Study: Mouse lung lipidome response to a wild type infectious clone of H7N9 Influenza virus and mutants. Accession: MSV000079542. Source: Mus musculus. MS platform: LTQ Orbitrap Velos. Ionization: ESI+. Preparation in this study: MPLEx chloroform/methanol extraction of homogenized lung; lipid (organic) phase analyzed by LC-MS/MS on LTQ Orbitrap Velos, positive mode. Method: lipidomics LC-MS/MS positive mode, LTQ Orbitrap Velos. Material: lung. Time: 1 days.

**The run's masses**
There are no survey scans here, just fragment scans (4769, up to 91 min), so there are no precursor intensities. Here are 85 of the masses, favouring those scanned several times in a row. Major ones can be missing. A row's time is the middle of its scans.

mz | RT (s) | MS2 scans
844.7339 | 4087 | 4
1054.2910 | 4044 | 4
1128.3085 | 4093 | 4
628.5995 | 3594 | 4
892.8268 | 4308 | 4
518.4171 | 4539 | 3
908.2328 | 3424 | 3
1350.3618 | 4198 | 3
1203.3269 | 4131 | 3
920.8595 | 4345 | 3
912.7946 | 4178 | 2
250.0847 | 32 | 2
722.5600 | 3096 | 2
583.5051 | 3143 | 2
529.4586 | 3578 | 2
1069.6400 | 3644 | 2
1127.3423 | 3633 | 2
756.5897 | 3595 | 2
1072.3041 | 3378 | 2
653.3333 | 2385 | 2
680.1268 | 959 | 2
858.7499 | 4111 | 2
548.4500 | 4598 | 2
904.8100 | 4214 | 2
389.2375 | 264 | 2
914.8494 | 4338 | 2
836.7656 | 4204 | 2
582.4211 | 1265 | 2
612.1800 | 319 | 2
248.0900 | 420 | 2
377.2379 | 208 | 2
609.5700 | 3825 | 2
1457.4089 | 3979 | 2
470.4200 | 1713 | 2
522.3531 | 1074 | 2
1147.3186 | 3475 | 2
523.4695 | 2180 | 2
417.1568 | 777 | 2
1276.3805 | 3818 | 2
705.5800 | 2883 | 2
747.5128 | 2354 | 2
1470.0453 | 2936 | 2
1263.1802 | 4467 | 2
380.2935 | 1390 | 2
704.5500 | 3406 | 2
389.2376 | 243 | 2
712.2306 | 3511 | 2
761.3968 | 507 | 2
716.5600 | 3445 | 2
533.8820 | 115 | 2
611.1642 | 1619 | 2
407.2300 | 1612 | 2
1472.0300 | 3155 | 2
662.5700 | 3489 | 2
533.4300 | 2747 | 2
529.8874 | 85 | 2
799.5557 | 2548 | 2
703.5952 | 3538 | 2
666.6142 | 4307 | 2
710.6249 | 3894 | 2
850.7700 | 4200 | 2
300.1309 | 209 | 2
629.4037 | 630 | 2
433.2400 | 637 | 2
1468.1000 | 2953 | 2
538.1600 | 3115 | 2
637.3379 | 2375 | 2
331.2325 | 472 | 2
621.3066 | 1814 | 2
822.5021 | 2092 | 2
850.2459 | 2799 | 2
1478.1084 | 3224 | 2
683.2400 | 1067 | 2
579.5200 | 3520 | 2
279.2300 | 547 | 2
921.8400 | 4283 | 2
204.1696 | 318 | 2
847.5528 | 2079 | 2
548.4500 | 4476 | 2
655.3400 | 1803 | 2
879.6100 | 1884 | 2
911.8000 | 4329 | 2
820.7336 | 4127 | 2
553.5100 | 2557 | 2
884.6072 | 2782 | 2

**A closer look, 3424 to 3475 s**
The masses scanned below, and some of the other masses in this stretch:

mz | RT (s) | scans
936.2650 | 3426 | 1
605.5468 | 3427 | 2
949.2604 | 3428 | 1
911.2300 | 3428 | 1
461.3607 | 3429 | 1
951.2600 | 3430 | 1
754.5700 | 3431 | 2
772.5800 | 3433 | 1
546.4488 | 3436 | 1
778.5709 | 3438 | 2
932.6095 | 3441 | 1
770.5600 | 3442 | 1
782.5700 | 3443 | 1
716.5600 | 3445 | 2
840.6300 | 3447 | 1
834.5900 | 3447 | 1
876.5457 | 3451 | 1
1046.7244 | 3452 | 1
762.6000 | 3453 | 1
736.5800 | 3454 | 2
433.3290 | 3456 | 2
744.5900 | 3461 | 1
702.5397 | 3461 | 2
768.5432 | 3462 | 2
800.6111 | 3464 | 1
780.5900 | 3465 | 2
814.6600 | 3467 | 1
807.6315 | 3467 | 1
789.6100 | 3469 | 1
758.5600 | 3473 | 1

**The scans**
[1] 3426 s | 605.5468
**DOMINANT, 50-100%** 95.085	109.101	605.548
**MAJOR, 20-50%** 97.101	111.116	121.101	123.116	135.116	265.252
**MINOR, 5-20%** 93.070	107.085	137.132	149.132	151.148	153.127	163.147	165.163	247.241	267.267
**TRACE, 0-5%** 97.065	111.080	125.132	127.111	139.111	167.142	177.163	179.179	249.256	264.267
Likely formula C39H74O5 ([M+H-H2O]+, ion C39H73O4+). Class: Glycerolipids.
Peak formulas, by exact mass: 93.070 C7H9+ | 95.085 C7H11+ | 97.101 C7H13+ | 107.085 C8H11+ | 109.101 C8H13+ | 111.116 C8H15+ | 121.101 C9H13+ | 123.116 C9H15+ | 125.132 C9H17+ | 135.116 C10H15+ | 137.132 C10H17+ | 149.132 C11H17+ | 151.148 C11H19+ | 153.127 C10H17O+ | 163.147 C12H19+ | 165.163 C12H21+ | 247.241 C18H31+ | 265.252 C18H33O+ | 267.267 C18H35O+ | 605.548 C39H73O4+ (precursor)

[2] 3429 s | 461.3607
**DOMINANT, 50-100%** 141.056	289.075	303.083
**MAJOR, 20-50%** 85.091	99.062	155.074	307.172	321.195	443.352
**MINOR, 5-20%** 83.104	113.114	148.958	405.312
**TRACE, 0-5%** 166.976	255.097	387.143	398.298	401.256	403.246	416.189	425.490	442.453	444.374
Best ion formula, uncertain: C29H49O4+. This scan alone may not settle the call. Much of the strong signal is not assigned to this ion.

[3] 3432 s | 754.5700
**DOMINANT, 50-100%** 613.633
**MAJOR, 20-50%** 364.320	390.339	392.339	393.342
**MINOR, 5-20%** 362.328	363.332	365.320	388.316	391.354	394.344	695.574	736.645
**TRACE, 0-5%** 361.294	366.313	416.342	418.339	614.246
Best ion formula, uncertain: C43H81NO7P+.

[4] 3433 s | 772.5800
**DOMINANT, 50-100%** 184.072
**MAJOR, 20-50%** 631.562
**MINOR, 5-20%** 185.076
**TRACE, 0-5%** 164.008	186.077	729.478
Composition C43H83NO8P+; not identified further. Class: Glycerophospholipids.
Peak formulas, by exact mass: 184.072 C5H15NO4P+ | 631.562 C41H75O4+

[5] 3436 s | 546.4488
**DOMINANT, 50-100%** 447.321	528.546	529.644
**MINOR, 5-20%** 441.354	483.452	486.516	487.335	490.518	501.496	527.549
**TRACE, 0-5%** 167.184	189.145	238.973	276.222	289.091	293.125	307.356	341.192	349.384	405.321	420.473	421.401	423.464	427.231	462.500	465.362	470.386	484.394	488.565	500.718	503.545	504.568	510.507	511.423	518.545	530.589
Composition C34H60NO4+; not identified further. This scan alone may not settle the call. Much of the strong signal is not assigned to this ion.

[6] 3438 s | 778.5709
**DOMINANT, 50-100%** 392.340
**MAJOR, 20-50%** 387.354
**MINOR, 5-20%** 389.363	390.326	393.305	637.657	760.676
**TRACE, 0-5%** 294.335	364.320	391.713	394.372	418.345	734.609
Best ion formula, uncertain: C45H81NO7P+. Class: Glycerophospholipids. This scan alone may not settle the call.
Peak formulas, by exact mass: 389.363 C23H49O4+ | 418.345 C30H44N+

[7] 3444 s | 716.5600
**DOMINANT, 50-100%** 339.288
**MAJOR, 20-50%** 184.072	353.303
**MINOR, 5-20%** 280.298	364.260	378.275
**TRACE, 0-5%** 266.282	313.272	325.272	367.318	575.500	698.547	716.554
Likely formula C40H78NO7P ([M+H]+, ion C40H79NO7P+). Class: Glycerophospholipids.
Peak formulas, by exact mass: 184.072 C5H15NO4P+ | 280.298 C19H38N+ | 339.288 C21H39O3+ | 353.303 C22H41O3+ | 364.260 C18H39NO4P+ | 378.275 C19H41NO4P+ | 716.554 C40H79NO7P+ (precursor)

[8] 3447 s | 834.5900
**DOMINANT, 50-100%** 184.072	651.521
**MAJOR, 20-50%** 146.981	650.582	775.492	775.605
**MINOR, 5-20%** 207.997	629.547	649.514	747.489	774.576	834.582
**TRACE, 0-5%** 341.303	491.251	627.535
Best ion formula, uncertain: C46H86NNaO8P+.
Peak formulas, by exact mass: 146.981 C2H5NaO4P+ | 207.997 C3H8NNaO6P+ | 747.489 C41H73NaO8P+

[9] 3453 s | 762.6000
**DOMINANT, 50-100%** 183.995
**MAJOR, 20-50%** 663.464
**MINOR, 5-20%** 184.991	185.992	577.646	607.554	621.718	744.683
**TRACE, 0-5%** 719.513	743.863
Best ion formula, uncertain: C42H85NO8P+. This scan alone may not settle the call.

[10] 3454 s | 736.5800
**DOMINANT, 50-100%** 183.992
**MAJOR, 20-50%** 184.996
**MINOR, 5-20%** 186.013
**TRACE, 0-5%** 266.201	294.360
Best ion formula, uncertain: C40H83NO8P+. Class: Glycerophospholipids. This scan alone may not settle the call.
Peak formulas, by exact mass: 183.992 C7H5O4P+•

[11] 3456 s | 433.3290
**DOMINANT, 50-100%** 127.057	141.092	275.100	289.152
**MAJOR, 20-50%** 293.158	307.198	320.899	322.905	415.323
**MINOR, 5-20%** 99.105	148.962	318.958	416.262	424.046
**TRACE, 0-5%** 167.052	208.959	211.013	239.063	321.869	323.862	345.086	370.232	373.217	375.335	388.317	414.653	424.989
Best ion formula, uncertain: C27H45O4+. Much of the strong signal is not assigned to this ion.

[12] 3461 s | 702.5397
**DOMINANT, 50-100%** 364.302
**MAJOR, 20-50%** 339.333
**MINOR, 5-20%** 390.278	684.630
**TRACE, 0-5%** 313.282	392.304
Best ion formula, uncertain: C39H77NO7P+. This scan alone may not settle the call.

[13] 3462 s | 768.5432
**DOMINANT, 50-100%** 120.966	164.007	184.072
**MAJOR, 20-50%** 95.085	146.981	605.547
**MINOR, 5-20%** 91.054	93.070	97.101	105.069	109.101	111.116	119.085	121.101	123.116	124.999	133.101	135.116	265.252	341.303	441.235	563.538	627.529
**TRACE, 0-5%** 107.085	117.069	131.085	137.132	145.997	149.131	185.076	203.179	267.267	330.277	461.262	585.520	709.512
Mass differences fit C2H8NO4P to 627.529. By mass alone: 135.116 C10H15+, 133.101 C10H13+, 123.116 C9H15+, 121.101 C9H13+, 119.085 C9H11+, 111.116 C8H15+, 109.101 C8H13+, 105.069 C8H9+, 97.101 C7H13+, 95.085 C7H11+, 93.070 C7H9+, 91.054 C7H7+.

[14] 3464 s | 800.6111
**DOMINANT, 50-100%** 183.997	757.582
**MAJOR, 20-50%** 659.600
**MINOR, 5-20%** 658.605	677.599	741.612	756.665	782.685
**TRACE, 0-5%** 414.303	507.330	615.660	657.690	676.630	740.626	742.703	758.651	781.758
[M+H]+ of PE 40:2, C45H86NO8P (rule-based lipid annotation).
Peak formulas, by exact mass: 677.599 C43H82O3P+ | 741.612 C44H86O6P+

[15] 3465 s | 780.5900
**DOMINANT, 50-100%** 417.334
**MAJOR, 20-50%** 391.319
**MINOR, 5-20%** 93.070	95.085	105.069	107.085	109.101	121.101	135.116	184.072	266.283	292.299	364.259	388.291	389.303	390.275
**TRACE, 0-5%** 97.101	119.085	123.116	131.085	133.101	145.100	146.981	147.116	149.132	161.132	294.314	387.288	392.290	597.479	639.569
Composition C45H83NO7P+; not identified further. Class: Glycerophospholipids.
Peak formulas, by exact mass: 93.070 C7H9+ | 95.085 C7H11+ | 105.069 C8H9+ | 107.085 C8H11+ | 109.101 C8H13+ | 119.085 C9H11+ | 121.101 C9H13+ | 133.101 C10H13+ | 135.116 C10H15+ | 184.072 C5H15NO4P+ | 266.283 C18H36N+ | 292.299 C20H38N+ | 364.259 C18H39NO4P+ | 389.303 C25H41O3+ | 390.275 C20H41NO4P+ | 391.319 C25H43O3+ | 392.290 C20H43NO4P+ | 417.334 C27H45O3+

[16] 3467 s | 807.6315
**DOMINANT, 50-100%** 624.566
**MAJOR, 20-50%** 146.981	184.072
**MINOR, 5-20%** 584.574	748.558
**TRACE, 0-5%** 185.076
[M+Na]+ of SM 40:2;O2, C45H89N2O6P.
Peak formulas, by exact mass: 146.981 C2H5NaO4P+ | 624.566 C40H75NNaO2+ | 748.558 C42H80NNaO6P+

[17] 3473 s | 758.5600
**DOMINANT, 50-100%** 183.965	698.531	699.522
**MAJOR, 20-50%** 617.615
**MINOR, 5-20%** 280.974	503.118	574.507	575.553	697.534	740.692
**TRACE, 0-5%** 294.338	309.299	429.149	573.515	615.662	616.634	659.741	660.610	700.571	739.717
Best ion formula, uncertain: C40H82NNaO8P+. This ion alone may not settle the call.

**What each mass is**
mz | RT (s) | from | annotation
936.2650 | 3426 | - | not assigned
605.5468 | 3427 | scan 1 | probably C39H74O5 [M+H-H2O]+
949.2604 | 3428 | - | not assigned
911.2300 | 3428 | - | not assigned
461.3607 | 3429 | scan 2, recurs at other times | tentatively C29H49O4+ (the spectrum may be mixed) (perhaps background, or a peak's tail)
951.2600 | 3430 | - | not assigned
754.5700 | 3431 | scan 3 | tentatively C43H81NO7P+
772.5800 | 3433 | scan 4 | C43H83NO8P+
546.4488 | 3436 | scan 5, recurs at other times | probably C34H60NO4+ (the spectrum may be mixed) (perhaps background, or a peak's tail)
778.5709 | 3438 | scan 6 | tentatively C45H81NO7P+
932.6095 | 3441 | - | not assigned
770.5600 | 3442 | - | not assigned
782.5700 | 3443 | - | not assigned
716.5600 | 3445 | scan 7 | probably C40H78NO7P [M+H]+
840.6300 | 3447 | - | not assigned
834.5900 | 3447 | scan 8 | tentatively C46H86NNaO8P+
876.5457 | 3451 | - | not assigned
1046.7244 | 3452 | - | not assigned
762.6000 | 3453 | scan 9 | tentatively C42H85NO8P+
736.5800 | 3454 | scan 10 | tentatively C40H83NO8P+
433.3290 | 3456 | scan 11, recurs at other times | tentatively C27H45O4+ (the spectrum may be mixed) (perhaps background, or a peak's tail)
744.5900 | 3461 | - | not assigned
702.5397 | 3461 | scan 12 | tentatively C39H77NO7P+
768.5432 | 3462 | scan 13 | not assigned
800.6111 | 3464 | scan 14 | PE 40:2, C45H86NO8P [M+H]+
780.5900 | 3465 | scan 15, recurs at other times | C45H83NO7P+ (perhaps background, or a peak's tail)
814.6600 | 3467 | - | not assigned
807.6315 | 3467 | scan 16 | SM 40:2;O2, C45H89N2O6P [M+Na]+
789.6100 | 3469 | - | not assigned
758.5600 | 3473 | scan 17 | tentatively C40H82NNaO8P+